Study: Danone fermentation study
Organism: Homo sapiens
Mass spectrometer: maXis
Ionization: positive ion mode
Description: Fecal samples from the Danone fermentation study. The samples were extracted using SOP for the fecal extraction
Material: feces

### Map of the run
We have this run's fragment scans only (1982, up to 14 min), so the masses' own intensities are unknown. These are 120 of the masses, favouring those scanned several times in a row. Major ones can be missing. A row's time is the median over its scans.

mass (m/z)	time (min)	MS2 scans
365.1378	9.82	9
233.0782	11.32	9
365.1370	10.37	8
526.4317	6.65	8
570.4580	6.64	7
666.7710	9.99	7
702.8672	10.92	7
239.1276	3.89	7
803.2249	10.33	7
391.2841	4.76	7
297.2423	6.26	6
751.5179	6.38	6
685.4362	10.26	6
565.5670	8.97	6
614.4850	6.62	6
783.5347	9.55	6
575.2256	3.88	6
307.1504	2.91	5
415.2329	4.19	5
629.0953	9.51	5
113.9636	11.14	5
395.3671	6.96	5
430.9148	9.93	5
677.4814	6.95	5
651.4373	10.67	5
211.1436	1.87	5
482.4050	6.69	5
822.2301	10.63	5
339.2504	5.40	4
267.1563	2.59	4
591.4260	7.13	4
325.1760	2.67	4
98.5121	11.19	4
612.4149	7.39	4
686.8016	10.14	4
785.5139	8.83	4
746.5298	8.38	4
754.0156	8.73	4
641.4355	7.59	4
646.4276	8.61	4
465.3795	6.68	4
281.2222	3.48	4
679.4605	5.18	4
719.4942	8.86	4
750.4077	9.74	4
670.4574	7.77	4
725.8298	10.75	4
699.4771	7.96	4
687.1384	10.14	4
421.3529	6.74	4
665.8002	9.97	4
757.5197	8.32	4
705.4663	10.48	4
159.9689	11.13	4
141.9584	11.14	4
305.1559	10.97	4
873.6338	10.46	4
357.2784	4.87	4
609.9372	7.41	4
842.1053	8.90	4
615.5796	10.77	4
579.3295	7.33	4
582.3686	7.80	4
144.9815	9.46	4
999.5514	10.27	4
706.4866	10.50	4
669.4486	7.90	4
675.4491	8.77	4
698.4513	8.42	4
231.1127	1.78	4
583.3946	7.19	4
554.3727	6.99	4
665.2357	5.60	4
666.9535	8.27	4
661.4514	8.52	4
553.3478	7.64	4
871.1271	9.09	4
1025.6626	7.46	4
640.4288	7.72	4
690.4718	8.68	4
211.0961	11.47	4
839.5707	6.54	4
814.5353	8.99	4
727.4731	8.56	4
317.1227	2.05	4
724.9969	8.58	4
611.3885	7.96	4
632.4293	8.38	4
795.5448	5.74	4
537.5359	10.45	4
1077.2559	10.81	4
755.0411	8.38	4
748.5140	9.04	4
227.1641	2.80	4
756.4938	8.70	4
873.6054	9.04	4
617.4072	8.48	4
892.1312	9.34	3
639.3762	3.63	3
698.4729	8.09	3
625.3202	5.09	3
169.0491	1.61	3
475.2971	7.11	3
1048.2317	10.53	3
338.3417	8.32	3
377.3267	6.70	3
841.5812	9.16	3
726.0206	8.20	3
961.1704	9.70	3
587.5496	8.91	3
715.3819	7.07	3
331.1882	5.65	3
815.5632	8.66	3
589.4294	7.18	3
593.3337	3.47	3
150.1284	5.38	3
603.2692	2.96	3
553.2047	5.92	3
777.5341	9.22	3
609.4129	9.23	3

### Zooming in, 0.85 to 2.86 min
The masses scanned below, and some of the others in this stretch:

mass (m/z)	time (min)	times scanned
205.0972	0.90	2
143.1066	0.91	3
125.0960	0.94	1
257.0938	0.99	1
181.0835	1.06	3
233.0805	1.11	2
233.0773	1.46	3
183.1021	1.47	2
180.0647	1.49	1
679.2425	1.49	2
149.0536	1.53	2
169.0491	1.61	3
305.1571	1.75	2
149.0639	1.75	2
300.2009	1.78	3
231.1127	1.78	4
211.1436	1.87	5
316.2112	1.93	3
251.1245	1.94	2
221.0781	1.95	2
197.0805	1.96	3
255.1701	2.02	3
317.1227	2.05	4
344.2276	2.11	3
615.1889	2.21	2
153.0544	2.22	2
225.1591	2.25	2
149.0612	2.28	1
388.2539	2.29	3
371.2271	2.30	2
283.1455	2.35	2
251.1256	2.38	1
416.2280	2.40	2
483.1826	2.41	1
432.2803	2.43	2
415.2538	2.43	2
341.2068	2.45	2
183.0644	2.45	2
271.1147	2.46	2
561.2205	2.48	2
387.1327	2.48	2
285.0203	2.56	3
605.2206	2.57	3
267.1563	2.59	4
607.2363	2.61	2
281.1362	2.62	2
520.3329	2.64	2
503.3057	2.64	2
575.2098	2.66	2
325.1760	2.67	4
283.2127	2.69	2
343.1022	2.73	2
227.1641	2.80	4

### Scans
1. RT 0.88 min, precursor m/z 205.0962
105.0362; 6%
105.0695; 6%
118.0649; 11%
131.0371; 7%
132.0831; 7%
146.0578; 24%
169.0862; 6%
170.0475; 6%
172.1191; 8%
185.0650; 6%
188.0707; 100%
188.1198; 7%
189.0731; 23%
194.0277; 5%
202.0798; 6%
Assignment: C11H12N2O2, seen as [M+H]+; assigned to Tryptophan, NC(Cc1c[nH]c2ccccc12)C(=O)O. (p = 0.92). Class: Indoles and derivatives.
Annotated peaks:
- m/z 188.0707 C11H10NO2+ (NH3 lost)
- m/z 118.0649 C8H8N+ (C3H5NO2 lost)
- m/z 105.0695 C8H9+ (C3H4N2O2 lost)
Structure candidates for C11H12N2O2 [M+H]+, most likely first:
- Tryptophan, NC(Cc1c[nH]c2ccccc12)C(=O)O (92%)
- something else (8%)

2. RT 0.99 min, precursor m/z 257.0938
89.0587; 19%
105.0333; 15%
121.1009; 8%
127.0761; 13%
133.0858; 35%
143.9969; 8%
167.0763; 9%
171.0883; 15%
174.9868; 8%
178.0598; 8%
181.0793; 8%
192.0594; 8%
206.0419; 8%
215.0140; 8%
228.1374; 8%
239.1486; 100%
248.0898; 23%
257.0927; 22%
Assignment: Small ions: 121.1009 C9H13+, 89.0587 C4H9O2+. No formula scored well. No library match.

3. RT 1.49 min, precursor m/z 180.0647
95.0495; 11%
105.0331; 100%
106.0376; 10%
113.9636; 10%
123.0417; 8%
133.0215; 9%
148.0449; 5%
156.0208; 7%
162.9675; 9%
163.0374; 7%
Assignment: Ion formula C9H10NO3+; adduct and structure open. A better scan would help confirm this. (p = 0.98).
Annotated peaks:
- m/z 105.0331 C7H5O+ (C2H5NO2 lost)
- m/z 95.0495 C6H7O+ (C3H3NO2 lost)

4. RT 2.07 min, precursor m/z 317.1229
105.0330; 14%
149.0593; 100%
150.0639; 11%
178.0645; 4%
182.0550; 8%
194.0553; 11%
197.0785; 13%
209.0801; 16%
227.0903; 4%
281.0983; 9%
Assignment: Ion formula C14H21O8+; adduct and structure open. Possibly formed in the source. (p = 0.90).
Annotated peaks:
- m/z 227.0903 C11H15O5+ (C3H6O3 lost)
- m/z 209.0801 C11H13O4+ (C3H8O4 lost)
- m/z 149.0593 C9H9O2+ (C5H12O6 lost)
- m/z 105.0330 C7H5O+

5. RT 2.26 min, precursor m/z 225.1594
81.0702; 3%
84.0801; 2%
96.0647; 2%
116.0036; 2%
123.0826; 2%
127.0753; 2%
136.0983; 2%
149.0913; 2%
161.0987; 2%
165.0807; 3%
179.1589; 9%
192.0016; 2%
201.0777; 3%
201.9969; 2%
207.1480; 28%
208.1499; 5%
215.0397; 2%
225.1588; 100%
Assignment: Ion formula C12H21N2O2+; adduct and structure open. (p = 0.97).
Annotated peaks:
- m/z 225.1588 precursor
- m/z 207.1480 C12H19N2O+ (H2O lost)
- m/z 127.0753 C7H11O2+ (C5H10N2 lost)
- m/z 84.0801 C5H10N+ (C7H11NO2 lost)
- m/z 81.0702 C6H9+ (C6H12N2O2 lost)

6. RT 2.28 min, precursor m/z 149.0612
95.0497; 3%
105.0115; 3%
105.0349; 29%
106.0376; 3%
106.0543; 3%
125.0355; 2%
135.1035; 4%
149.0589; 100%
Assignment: Losses from the precursor: HNCO to 106.0543. Small ions: 95.0497 C6H7O+. No formula scored well. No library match.

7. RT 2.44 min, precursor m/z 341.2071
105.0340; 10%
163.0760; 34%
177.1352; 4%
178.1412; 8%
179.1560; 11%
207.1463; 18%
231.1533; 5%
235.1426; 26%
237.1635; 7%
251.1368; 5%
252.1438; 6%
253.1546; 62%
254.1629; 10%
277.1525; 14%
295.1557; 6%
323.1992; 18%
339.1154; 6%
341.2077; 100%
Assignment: Ion formula probably C17H29N2O5+. (p = 0.62).
Annotated peaks:
- m/z 341.2077 precursor
- m/z 254.1629 C13H22N2O3+•
- m/z 253.1546 C13H21N2O3+ (C4H8O2 lost)
- m/z 235.1426 C13H19N2O2+ (C4H10O3 lost)
- m/z 163.0760 C10H11O2+ (C7H18N2O3 lost)
- m/z 105.0340 C7H5O+
Structure candidates for C17H28N2O5 [M+H]+, most likely first:
- COCCOCOc1c(C(C)(C)C)nc(C(=O)O)nc1C(C)(C)C (20%)
- something else (80%)

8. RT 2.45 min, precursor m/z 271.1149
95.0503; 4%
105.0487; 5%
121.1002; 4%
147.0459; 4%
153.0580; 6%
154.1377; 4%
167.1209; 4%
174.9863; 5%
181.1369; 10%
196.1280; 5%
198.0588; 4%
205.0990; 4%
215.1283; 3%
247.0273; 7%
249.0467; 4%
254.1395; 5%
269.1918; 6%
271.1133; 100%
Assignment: Small ions: 121.1002 C9H13+. No formula scored well. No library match.

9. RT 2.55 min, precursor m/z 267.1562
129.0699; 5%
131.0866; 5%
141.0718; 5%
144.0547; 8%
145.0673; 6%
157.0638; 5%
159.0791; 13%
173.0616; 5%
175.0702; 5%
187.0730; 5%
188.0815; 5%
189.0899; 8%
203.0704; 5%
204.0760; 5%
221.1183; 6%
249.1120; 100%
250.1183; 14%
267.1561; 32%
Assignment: Ion formula C13H24NaO4+; adduct and structure open. A better scan would help confirm this. Much of the strong signal is not assigned to this ion.

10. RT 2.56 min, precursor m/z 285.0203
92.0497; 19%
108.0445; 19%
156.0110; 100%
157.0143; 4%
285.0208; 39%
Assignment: C10H9ClN4O2S, seen as [M+H]+; assigned to Sulfachloropyridazine, Nc1ccc(S(=O)(=O)Nc2ccc(Cl)nn2)cc1. (p = 0.91).
Annotated peaks:
- m/z 285.0208 precursor
- m/z 156.0110 C6H6NO2S+ (C4H4ClN3 lost)
- m/z 108.0445 C6H6NO+ (C4H4ClN3OS lost)
- m/z 92.0497 C6H6N+ (C4H4ClN3O2S lost)
Structure candidates for C10H9ClN4O2S [M+H]+, most likely first:
- Sulfachloropyridazine, Nc1ccc(S(=O)(=O)Nc2ccc(Cl)nn2)cc1 (91%)
- Sulfaclozine, Nc1ccc(S(=O)(=O)Nc2cncc(Cl)n2)cc1 (4%)
- something else (5%)

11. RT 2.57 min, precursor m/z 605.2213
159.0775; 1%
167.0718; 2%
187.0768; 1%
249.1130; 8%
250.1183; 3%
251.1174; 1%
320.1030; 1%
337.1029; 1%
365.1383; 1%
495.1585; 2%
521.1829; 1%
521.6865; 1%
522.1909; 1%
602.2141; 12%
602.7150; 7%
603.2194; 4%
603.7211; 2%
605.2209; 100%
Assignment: Ion formula C28H38NaO13+; adduct and structure open.

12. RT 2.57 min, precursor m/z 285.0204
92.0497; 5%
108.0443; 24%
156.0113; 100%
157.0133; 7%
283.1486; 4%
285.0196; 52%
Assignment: Likely Sulfachloropyridazine, Nc1ccc(S(=O)(=O)Nc2ccc(Cl)nn2)cc1 (C10H9ClN4O2S, [M+H]+). (p = 0.88).
Annotated peaks:
- m/z 285.0196 precursor
- m/z 156.0113 C6H6NO2S+ (C4H4ClN3 lost)
- m/z 108.0443 C6H6NO+ (C4H4ClN3OS lost)
- m/z 92.0497 C6H6N+ (C4H4ClN3O2S lost)
Structure candidates for C10H9ClN4O2S [M+H]+, most likely first:
- Sulfachloropyridazine, Nc1ccc(S(=O)(=O)Nc2ccc(Cl)nn2)cc1 (88%)
- Sulfaclozine, Nc1ccc(S(=O)(=O)Nc2cncc(Cl)n2)cc1 (4%)
- something else (8%)

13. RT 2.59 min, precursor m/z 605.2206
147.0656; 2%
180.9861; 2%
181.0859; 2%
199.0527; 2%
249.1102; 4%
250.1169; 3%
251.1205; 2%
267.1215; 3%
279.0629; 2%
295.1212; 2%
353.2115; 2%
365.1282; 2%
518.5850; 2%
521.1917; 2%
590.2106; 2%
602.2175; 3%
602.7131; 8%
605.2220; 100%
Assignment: Ion formula probably C28H38NaO13+. A better scan would help confirm this.

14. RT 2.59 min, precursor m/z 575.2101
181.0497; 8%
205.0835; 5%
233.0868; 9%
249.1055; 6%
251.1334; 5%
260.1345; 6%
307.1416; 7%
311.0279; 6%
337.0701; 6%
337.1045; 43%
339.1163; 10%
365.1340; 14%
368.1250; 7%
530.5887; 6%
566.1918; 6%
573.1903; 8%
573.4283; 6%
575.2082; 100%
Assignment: Ion formula probably C27H36NaO12+. A better scan would help confirm this.

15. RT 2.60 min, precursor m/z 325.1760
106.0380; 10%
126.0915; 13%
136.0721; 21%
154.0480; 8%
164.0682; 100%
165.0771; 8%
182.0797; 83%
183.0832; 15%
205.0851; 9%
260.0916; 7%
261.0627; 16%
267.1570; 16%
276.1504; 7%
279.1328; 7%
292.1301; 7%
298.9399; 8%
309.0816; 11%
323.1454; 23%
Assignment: Ion formula probably C16H25N2O5+.

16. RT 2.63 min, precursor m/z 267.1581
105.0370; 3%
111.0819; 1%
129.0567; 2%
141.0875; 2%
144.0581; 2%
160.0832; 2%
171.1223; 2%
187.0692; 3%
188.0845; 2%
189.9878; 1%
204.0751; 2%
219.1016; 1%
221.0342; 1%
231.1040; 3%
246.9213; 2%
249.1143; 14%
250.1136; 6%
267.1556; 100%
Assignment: No formula scored well. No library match.

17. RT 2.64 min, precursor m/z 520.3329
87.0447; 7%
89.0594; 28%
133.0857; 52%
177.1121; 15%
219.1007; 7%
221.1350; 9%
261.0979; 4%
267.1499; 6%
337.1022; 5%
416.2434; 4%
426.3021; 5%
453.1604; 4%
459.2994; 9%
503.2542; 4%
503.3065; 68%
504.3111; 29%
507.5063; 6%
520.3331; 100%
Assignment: Likely undecaethylene glycol, OCCOCCOCCOCCOCCOCCOCCOCCOCCOCCOCCO (C22H46O12, [M+NH4]+). (p = 0.81).
Annotated peaks:
- m/z 520.3331 precursor
- m/z 503.3065 C22H47O12+ (NH3 lost)
- m/z 261.0979 C11H17O7+
- m/z 219.1007 C13H15O3+
- m/z 177.1121 C8H17O4+
- m/z 133.0857 C6H13O3+
- m/z 89.0594 C4H9O2+
- m/z 87.0447 C4H7O2+
Structure candidates for C22H46O12 [M+NH4]+, most likely first:
- undecaethylene glycol, OCCOCCOCCOCCOCCOCCOCCOCCOCCOCCOCCO (81%)
- something else (19%)

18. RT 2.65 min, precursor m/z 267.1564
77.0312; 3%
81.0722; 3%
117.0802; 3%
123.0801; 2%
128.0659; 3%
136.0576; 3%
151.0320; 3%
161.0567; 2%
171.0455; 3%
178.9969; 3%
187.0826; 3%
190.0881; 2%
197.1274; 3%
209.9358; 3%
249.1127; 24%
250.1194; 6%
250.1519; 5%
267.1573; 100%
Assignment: Ion formula probably C13H24NaO4+. A better scan would help confirm this.

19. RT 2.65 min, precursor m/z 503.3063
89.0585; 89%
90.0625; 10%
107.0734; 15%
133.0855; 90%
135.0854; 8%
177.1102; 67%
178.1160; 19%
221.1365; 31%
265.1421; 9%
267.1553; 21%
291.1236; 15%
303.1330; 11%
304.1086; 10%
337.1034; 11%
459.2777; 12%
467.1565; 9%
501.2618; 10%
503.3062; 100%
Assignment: Comes out with scan 17, and the two masses fit one molecule, C22H46O12, as [M+NH4]+ there and [M+H]+ here. Likely undecaethylene glycol, OCCOCCOCCOCCOCCOCCOCCOCCOCCOCCOCCO (C22H46O12, [M+H]+).

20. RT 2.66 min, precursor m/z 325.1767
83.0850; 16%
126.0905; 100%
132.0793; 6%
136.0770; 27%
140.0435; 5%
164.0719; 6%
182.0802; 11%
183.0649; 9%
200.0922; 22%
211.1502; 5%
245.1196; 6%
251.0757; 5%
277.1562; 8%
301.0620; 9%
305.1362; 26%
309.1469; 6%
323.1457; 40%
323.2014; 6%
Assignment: Likely formula C16H24N2O5 ([M+H]+, ion C16H25N2O5+). A better scan would help confirm this. (p = 0.79).
Annotated peaks:
- m/z 200.0922 C9H14NO4+ (C7H11NO lost)
- m/z 183.0649 C9H11O4+ (C7H14N2O lost)
- m/z 182.0802 C9H12NO3+ (C7H13NO2 lost)
- m/z 126.0905 C7H12NO+ (C9H13NO4 lost)
- m/z 83.0850 C6H11+

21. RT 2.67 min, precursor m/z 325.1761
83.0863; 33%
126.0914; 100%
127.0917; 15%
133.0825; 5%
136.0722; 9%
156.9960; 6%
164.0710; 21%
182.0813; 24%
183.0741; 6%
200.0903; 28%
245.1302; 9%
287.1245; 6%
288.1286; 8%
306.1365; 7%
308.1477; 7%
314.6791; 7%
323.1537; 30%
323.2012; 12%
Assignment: Likely formula C16H24N2O5 ([M+H]+, ion C16H25N2O5+). A better scan would help confirm this. (p = 0.80).
Annotated peaks:
- m/z 308.1477 C16H22NO5+ (NH3 lost)
- m/z 200.0903 C9H14NO4+ (C7H11NO lost)
- m/z 182.0813 C9H12NO3+ (C7H13NO2 lost)
- m/z 164.0710 C9H10NO2+ (C7H15NO3 lost)
- m/z 126.0914 C7H12NO+ (C9H13NO4 lost)
- m/z 83.0863 C6H11+

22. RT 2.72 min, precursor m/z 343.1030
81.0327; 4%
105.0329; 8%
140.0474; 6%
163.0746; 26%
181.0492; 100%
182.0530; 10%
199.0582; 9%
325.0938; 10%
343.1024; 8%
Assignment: [M+H-H2O]+ of C15H20O10; a weak lead is COc1cc(C(=O)OCC2OC(O)C(O)C(O)C2O)cc(OC)c1O or something close to it. (p = 0.53).
Annotated peaks:
- m/z 343.1024 precursor
- m/z 181.0492 C9H9O4+ (C6H10O5 lost)
- m/z 163.0746 C10H11O2+ (C5H8O7 lost)
- m/z 105.0329 C7H5O+
- m/z 81.0327 C5H5O+

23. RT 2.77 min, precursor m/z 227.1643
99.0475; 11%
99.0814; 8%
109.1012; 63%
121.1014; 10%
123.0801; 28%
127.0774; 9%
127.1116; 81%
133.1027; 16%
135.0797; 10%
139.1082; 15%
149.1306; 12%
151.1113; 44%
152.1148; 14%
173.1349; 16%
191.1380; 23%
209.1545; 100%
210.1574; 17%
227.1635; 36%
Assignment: Likely formula C13H22O3 ([M+H]+, ion C13H23O3+). A better scan would help confirm this. (p = 0.90).
Annotated peaks:
- m/z 227.1635 precursor
- m/z 209.1545 C13H21O2+ (H2O lost)
- m/z 151.1113 C10H15O+ (C3H8O2 lost)
- m/z 127.1116 C8H15O+ (C5H8O2 lost)
- m/z 123.0801 C8H11O+ (C5H12O2 lost)
- m/z 121.1014 C9H13+ (C4H10O3 lost)
- m/z 109.1012 C8H13+ (C5H10O3 lost)

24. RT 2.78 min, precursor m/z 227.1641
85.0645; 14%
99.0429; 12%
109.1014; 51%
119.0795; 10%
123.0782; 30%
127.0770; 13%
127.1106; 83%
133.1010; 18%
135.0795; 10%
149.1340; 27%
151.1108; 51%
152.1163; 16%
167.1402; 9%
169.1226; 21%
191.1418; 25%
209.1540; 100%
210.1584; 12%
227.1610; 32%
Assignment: Likely formula C13H22O3 ([M+H]+, ion C13H23O3+). A better scan would help confirm this. (p = 0.90).
Annotated peaks:
- m/z 209.1540 C13H21O2+ (H2O lost)
- m/z 191.1418 C13H19O+ (2 H2O lost)
- m/z 169.1226 C10H17O2+ (C3H6O lost)
- m/z 151.1108 C10H15O+ (C3H8O2 lost)
- m/z 133.1010 C10H13+
- m/z 127.1106 C8H15O+ (C5H8O2 lost)
- m/z 109.1014 C8H13+ (C5H10O3 lost)
- m/z 85.0645 C5H9O+ (C8H14O2 lost)

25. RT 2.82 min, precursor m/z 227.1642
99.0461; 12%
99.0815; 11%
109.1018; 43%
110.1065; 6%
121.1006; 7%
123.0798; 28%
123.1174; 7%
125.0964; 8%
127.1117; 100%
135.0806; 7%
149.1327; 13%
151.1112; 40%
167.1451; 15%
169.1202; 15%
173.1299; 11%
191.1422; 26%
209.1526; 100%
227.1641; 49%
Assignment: Ion formula C13H23O3+; adduct and structure open. (p = 1.00).
Annotated peaks:
- m/z 227.1641 precursor
- m/z 209.1526 C13H21O2+ (H2O lost)
- m/z 191.1422 C13H19O+ (2 H2O lost)
- m/z 151.1112 C10H15O+ (C3H8O2 lost)
- m/z 149.1327 C11H17+ (C2H6O3 lost)
- m/z 127.1117 C8H15O+ (C5H8O2 lost)
- m/z 125.0964 C8H13O+ (C5H10O2 lost)
- m/z 123.1174 C9H15+ (C4H8O3 lost)
- m/z 123.0798 C8H11O+ (C5H12O2 lost)
- m/z 121.1006 C9H13+ (C4H10O3 lost)
- m/z 109.1018 C8H13+ (C5H10O3 lost)

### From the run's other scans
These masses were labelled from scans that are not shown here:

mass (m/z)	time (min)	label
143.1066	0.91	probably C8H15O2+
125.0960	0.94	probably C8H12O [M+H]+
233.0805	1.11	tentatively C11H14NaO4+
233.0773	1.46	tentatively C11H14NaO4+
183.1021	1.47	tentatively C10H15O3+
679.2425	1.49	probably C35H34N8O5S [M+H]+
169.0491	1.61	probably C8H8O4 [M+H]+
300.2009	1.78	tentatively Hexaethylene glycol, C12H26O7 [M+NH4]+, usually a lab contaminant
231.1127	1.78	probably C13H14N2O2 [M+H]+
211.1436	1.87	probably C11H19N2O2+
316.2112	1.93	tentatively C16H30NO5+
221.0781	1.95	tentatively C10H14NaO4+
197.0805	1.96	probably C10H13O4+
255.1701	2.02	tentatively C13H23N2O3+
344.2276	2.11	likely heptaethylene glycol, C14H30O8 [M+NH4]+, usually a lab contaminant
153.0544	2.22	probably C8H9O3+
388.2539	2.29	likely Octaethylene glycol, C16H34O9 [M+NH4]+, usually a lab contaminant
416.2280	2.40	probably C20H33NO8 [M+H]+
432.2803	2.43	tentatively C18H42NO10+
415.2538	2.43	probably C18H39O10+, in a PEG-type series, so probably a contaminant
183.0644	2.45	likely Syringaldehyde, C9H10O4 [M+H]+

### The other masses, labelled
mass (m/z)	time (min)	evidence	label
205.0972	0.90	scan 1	Tryptophan, C11H12N2O2 [M+H]+
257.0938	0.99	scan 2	unknown
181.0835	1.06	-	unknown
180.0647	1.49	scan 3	probably C9H10NO3+
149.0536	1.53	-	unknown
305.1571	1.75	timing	probably [M+Na]+ of the molecule that gives 300.2009 (tentatively Hexaethylene glycol), usually a lab contaminant
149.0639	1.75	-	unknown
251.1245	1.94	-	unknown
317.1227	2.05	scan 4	probably C14H21O8+
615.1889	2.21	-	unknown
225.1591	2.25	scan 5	C12H21N2O2+
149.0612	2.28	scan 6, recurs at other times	unknown (perhaps background, or a peak's tail)
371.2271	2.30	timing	probably [M+H]+ of the molecule that gives 388.2539 (likely Octaethylene glycol), usually a lab contaminant
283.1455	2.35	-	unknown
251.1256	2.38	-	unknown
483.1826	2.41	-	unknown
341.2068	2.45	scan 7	tentatively C17H29N2O5+
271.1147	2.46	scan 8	unknown
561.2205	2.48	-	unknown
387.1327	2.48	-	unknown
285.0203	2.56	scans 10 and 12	Sulfachloropyridazine, C10H9ClN4O2S [M+H]+, often an added standard
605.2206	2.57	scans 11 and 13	probably C28H38NaO13+
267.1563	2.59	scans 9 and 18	probably C13H24NaO4+ (the spectrum may be mixed)
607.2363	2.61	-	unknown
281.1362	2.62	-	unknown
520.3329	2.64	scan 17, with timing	probably [M+NH4]+ of the molecule that gives 503.3057 (likely undecaethylene glycol), usually a lab contaminant
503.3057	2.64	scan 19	likely undecaethylene glycol, C22H46O12 [M+H]+, usually a lab contaminant
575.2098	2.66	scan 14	tentatively C27H36NaO12+
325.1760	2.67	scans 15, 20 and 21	probably C16H24N2O5 [M+H]+
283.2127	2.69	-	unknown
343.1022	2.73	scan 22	tentatively COc1cc(C(=O)OCC2OC(O)C(O)C(O)C2O)cc(OC)c1O or an isomer, C15H20O10 [M+H-H2O]+
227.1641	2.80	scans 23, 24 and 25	probably C13H22O3 [M+H]+

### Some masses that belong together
- At 1.78 min, 2 masses probably come from one molecule, tentatively Hexaethylene glycol (C12H26O7), usually a lab contaminant: 300.2009 [M+NH4]+ and 305.1571 [M+Na]+.
- At 2.29 min, 2 masses probably come from one molecule, likely Octaethylene glycol (C16H34O9), usually a lab contaminant: 388.2539 [M+NH4]+ and 371.2271 [M+H]+.
- At 2.64 min, 2 masses probably come from one molecule, likely undecaethylene glycol (C22H46O12), usually a lab contaminant: 503.3057 [M+H]+ and 520.3329 [M+NH4]+.